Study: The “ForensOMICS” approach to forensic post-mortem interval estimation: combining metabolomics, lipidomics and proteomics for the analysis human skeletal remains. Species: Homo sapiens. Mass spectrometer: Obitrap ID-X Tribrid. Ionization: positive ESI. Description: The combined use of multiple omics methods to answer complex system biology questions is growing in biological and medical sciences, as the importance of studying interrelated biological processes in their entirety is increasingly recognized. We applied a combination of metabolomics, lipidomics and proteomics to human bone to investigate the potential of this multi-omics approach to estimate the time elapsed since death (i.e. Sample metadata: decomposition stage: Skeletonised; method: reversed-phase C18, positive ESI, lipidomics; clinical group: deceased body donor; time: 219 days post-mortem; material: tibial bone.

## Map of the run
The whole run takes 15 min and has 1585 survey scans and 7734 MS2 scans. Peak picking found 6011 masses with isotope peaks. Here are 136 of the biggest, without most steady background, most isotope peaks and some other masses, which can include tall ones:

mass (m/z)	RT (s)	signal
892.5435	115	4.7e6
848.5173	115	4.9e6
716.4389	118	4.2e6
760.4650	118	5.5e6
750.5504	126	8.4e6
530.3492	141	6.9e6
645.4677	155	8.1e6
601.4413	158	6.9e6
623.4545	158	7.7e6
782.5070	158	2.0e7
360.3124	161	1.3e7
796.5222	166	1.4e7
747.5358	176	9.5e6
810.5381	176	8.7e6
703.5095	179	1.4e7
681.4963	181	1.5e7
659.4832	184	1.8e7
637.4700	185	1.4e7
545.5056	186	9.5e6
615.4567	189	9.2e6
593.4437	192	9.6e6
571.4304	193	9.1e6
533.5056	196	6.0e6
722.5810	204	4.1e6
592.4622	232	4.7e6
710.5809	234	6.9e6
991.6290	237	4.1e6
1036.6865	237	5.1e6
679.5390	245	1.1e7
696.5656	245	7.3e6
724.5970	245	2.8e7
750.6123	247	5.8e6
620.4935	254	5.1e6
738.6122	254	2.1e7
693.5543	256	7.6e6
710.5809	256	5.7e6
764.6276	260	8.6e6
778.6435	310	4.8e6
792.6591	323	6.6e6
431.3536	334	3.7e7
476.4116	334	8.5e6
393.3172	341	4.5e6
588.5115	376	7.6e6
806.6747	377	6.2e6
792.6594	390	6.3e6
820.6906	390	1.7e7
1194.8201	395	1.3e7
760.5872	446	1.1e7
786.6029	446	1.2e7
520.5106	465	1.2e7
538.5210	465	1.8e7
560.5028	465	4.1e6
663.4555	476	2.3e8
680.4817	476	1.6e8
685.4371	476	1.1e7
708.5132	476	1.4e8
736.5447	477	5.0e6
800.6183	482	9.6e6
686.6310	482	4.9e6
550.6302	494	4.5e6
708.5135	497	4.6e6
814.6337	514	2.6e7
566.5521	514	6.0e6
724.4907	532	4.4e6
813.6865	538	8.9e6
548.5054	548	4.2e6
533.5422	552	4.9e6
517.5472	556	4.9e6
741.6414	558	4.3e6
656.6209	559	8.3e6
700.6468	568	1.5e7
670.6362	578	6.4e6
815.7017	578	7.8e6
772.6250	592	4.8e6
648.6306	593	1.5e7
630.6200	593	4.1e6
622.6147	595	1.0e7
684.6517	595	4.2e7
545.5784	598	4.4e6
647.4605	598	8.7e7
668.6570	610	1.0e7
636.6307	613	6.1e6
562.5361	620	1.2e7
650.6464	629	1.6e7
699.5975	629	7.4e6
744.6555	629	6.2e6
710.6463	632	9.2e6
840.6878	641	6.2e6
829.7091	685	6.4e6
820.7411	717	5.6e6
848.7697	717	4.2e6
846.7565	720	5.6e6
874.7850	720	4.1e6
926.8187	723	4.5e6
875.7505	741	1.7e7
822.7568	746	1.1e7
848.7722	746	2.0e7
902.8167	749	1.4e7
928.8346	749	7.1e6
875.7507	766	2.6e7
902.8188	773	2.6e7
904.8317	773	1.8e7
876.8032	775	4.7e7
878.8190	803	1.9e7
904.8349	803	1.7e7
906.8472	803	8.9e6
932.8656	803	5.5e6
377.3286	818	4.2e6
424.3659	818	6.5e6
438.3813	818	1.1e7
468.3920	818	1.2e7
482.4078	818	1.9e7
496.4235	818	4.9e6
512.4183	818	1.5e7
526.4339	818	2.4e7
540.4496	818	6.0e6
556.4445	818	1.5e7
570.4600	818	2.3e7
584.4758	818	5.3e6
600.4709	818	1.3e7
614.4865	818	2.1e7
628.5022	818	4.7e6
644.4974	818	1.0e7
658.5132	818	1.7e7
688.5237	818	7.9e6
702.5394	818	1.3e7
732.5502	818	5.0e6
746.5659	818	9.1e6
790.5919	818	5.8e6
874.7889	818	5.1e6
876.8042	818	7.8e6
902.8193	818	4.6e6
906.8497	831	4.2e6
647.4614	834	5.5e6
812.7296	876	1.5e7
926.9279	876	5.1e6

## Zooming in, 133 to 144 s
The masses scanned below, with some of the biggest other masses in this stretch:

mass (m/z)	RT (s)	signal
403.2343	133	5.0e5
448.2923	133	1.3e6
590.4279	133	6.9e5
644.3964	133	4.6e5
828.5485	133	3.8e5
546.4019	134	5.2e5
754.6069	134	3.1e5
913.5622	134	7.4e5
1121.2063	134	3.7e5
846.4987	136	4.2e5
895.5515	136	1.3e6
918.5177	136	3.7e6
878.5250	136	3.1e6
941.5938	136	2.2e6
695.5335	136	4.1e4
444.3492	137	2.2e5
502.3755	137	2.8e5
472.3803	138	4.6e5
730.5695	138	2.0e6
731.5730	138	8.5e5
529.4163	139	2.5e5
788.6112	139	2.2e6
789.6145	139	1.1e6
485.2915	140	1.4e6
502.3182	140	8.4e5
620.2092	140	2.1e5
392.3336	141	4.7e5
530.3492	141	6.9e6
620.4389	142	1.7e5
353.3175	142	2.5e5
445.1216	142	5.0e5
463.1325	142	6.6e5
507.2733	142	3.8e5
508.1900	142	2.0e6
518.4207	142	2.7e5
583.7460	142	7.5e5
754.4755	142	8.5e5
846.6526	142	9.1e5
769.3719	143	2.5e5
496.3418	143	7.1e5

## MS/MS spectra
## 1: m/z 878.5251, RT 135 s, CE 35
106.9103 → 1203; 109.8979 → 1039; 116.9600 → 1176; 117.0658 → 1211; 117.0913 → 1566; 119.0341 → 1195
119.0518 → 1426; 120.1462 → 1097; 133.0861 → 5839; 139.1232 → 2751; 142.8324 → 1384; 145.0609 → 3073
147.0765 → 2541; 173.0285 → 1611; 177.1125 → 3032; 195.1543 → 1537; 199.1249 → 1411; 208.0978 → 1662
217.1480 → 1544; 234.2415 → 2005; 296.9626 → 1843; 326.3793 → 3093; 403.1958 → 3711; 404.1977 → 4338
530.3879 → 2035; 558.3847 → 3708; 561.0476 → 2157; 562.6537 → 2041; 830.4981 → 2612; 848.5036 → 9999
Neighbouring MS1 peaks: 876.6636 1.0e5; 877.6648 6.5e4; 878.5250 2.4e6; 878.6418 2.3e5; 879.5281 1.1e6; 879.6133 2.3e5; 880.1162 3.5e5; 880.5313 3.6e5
By mass alone: 147.0765 C5H11N2O3+, 145.0609 C5H9N2O3+, 139.1232 C8H15N2+, 119.0341 C4H7O4+, 117.0913 C6H13O2+, 117.0658 C4H9N2O2+.

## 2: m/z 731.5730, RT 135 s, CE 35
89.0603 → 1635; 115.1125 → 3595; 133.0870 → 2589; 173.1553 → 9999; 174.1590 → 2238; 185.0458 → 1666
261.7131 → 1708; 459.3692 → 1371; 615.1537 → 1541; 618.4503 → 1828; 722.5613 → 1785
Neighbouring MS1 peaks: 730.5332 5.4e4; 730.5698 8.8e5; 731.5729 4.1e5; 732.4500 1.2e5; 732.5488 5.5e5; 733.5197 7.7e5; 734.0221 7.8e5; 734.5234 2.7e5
Ion formula probably C37H80NO12+. The selected precursor is its M+1 isotope peak.

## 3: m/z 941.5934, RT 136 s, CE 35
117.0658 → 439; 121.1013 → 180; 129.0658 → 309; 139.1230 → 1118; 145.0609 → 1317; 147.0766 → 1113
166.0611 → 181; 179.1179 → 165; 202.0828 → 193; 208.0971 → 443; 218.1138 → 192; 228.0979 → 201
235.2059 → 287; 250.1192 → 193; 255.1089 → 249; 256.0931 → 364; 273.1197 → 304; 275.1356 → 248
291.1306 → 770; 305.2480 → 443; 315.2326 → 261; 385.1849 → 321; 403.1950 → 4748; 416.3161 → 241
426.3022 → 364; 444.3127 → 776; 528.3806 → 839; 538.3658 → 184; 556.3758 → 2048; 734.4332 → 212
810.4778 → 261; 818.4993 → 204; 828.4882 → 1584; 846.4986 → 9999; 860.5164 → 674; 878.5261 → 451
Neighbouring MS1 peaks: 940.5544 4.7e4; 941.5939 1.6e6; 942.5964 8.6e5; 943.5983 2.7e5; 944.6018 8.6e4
By mass alone: 147.0766 C5H11N2O3+, 145.0609 C5H9N2O3+, 139.1230 C8H15N2+.

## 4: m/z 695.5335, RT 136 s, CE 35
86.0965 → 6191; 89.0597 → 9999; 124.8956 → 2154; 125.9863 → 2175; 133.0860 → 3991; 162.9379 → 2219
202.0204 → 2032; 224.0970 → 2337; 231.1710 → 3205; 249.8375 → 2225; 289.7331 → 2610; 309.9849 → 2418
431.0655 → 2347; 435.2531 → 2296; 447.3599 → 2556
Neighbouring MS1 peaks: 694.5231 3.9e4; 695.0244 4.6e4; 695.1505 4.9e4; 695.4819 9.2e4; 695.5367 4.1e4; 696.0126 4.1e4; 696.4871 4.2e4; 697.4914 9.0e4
By mass alone: 89.0597 C4H9O2+, 86.0965 C5H12N+. Possible markers: 89.0597 (polyethylene glycol unit), 86.0965 (leucine or isoleucine immonium). The spectrum may be mixed.

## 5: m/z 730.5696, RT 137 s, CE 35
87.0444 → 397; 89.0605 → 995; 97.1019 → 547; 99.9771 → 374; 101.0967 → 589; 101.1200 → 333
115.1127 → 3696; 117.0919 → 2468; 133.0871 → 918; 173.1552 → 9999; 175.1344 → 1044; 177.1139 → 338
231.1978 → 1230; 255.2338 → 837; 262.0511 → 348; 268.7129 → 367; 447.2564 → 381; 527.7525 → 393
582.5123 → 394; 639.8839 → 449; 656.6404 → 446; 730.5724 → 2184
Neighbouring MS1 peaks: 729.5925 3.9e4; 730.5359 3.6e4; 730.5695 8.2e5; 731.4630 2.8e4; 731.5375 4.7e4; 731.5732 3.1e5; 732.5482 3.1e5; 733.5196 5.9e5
Ion formula probably C37H80NO12+. A better scan would help confirm this.

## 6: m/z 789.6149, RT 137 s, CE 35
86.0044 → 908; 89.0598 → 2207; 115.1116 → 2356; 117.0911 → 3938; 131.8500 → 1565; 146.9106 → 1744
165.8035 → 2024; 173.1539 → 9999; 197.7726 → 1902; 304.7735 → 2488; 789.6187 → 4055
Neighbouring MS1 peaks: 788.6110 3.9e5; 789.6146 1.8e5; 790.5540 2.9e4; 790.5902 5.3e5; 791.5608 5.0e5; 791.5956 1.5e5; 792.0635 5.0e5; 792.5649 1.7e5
Ion formula probably C40H86NO13+. The selected precursor is its M+1 isotope peak. Confidence 0.71.

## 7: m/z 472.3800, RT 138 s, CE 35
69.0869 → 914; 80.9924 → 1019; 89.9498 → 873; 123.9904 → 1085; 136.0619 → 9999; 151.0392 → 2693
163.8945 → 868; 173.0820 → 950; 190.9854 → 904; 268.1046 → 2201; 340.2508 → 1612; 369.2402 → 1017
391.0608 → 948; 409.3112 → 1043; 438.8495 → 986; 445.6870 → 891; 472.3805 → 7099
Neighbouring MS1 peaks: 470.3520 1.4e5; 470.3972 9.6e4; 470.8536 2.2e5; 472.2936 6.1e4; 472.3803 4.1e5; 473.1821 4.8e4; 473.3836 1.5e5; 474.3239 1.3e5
Ion formula probably C30H50NO3+. A better scan would help confirm this. Some main peaks are unassigned, so the spectrum may be mixed.

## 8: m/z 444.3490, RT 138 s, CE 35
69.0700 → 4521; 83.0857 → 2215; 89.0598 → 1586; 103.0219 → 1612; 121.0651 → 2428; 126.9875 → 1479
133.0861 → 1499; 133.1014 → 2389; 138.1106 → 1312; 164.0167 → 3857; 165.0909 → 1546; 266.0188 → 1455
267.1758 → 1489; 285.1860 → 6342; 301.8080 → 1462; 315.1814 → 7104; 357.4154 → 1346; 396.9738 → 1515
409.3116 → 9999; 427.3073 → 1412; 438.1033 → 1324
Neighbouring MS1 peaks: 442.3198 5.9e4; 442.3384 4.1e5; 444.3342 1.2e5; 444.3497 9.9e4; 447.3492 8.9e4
Neutral losses: H2O + NH3 to 409.3116. By mass alone: 121.0651 C8H9O+, 89.0598 C4H9O2+, 83.0857 C6H11+, 69.0700 C5H9+. Possible markers: 89.0598 (polyethylene glycol unit). The spectrum may be mixed.

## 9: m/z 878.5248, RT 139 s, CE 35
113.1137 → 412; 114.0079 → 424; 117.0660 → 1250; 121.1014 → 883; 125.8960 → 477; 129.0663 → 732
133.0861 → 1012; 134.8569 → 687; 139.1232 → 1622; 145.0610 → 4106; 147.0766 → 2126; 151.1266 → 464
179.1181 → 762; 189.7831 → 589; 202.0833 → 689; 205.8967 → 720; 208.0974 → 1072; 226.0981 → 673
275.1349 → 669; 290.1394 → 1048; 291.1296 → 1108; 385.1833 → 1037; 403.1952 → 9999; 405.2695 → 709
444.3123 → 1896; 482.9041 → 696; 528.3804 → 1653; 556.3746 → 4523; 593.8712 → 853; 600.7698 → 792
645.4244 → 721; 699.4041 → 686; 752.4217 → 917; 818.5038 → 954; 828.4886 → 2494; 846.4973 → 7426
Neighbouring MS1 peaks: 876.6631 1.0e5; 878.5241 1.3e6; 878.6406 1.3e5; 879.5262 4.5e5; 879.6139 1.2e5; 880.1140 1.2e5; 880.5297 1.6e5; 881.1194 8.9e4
Neutral losses: CH4O to 846.4973. By mass alone: 147.0766 C5H11N2O3+, 145.0610 C5H9N2O3+, 139.1232 C8H15N2+, 129.0663 C5H9N2O2+, 121.1014 C9H13+, 117.0660 C4H9N2O2+.

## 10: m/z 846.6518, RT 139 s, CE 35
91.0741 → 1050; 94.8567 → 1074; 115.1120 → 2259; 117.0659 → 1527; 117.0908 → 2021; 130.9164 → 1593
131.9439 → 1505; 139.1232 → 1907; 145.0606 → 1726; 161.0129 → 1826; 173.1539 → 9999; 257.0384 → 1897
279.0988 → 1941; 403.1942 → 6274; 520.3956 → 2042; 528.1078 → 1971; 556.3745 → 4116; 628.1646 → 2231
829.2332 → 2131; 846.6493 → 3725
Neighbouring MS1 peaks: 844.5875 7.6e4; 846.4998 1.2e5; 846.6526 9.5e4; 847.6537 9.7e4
By mass alone: 173.1539 C10H21O2+, 145.0606 C5H9N2O3+, 139.1232 C8H15N2+, 117.0908 C6H13O2+, 117.0659 C4H9N2O2+, 115.1120 C7H15O+. The spectrum may be mixed.

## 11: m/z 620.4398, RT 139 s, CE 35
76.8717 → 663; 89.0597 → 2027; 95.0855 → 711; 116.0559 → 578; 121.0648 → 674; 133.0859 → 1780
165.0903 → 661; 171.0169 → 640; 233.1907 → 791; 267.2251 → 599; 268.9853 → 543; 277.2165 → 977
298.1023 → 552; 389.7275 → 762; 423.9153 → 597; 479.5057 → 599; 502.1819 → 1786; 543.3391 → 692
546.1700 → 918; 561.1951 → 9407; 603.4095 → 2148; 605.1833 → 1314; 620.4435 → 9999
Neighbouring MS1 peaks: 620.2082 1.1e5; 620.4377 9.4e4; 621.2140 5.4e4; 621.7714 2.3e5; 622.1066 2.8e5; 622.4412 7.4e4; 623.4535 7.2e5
By mass alone: 121.0648 C8H9O+, 95.0855 C7H11+, 89.0597 C4H9O2+. Possible markers: 89.0597 (polyethylene glycol unit). The spectrum may be mixed.

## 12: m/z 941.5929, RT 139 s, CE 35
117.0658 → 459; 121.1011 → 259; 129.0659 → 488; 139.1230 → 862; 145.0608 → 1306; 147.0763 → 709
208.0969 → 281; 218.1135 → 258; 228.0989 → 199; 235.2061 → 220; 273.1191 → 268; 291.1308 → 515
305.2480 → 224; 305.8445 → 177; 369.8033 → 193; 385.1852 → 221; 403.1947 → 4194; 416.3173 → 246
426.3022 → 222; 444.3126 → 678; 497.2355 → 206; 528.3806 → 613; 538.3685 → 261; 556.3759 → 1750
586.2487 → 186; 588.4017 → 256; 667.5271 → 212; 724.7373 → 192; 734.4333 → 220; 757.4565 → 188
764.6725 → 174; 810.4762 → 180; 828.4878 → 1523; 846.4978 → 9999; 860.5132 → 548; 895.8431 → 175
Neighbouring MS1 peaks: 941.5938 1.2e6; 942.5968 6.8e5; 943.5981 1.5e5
By mass alone: 147.0763 C5H11N2O3+, 145.0608 C5H9N2O3+, 139.1230 C8H15N2+.

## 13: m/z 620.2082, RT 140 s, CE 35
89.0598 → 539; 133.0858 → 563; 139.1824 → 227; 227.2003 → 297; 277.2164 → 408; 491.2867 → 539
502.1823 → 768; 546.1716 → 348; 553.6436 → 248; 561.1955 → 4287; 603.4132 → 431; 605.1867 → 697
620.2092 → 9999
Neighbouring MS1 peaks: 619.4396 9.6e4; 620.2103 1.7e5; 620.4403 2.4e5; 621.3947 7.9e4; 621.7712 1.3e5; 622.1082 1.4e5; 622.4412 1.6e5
By mass alone: 89.0598 C4H9O2+. The spectrum may be mixed.

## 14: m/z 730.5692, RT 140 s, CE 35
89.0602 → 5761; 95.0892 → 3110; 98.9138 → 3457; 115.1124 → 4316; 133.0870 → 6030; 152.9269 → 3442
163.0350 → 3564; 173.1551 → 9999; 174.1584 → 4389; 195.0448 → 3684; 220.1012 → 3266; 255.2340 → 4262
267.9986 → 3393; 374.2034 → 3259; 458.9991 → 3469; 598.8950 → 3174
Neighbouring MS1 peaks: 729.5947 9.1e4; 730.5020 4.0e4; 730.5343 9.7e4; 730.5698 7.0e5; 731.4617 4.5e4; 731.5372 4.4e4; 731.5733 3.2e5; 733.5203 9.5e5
Ion formula probably C37H80NO12+. A better scan would help confirm this.

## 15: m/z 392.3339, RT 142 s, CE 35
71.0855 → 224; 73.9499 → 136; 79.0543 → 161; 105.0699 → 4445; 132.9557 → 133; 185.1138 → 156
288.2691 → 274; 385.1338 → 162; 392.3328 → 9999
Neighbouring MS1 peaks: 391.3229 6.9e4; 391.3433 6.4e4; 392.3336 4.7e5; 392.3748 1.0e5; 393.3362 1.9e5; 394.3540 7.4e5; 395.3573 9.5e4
By mass alone: 105.0699 C8H9+, 71.0855 C5H11+.

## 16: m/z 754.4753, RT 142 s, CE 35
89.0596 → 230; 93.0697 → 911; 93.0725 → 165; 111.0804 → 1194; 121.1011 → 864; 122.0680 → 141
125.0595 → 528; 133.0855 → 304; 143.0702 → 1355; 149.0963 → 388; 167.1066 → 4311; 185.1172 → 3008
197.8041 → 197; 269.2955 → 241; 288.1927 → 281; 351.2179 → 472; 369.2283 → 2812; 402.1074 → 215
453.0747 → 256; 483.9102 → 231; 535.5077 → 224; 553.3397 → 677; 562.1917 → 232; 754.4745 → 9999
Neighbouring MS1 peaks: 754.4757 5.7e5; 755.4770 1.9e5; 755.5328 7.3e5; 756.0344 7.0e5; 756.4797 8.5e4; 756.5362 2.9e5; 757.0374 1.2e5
Composition C40H68NO12+; not identified further. Confidence 1.00.
Peak formulas, by exact mass: 89.0596 = C4H9O2+; 93.0697 = C7H9+; 111.0804 = C7H11O+; 121.1011 = C9H13+; 125.0595 = C7H9O2+; 143.0702 = C7H11O3+; 149.0963 = C10H13O+; 167.1066 = C10H15O2+; 185.1172 = C10H17O3+; 351.2179 = C20H31O5+; 369.2283 = C20H33O6+; 754.4745 = C40H68NO12+ (precursor)

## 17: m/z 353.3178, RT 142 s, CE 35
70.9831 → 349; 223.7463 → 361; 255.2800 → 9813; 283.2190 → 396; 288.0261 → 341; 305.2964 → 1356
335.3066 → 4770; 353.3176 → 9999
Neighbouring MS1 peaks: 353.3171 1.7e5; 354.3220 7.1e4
Ion formula probably C21H41N2O2+. Confidence 0.78.
Peak formulas, by exact mass: 255.2800 = C16H35N2+ (loss of C5H6O2); 305.2964 = C20H37N2+ (loss of CH4O2); 335.3066 = C21H39N2O+ (loss of H2O); 353.3176 = C21H41N2O2+ (precursor)

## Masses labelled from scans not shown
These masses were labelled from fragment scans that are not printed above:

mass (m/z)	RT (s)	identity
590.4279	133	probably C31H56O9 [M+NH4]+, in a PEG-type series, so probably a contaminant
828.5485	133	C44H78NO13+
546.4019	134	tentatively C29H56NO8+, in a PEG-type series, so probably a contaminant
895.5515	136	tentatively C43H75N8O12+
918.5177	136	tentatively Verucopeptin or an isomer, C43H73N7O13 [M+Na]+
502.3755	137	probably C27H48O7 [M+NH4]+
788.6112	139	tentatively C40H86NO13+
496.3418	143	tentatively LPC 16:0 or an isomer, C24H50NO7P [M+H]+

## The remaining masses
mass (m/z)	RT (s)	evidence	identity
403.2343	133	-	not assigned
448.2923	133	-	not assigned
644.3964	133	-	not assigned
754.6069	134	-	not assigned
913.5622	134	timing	probably [M+NH4]+ of the molecule that gives 918.5177 (tentatively Verucopeptin or an isomer)
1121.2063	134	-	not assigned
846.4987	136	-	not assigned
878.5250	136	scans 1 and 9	not assigned
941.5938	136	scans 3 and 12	not assigned
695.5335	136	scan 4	not assigned
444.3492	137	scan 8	not assigned
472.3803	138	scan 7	tentatively C30H50NO3+ (the spectrum may be mixed)
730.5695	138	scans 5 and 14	tentatively C37H80NO12+
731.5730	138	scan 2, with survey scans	probably an isotope peak of 730.5695
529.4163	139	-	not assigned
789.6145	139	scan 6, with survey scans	probably an isotope peak of 788.6112
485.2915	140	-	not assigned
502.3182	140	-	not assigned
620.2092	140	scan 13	not assigned
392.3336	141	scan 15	not assigned
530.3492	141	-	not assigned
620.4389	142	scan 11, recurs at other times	not assigned (perhaps background, or a peak's tail)
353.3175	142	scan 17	tentatively C21H41N2O2+
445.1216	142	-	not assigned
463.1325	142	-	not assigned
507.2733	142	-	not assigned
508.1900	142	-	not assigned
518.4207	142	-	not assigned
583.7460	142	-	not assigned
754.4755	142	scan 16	C40H68NO12+
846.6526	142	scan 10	not assigned
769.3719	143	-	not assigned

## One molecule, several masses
- At 136 s, 2 masses probably come from one molecule, tentatively Verucopeptin or an isomer (C43H73N7O13): 918.5177 [M+Na]+ and 913.5622 [M+NH4]+.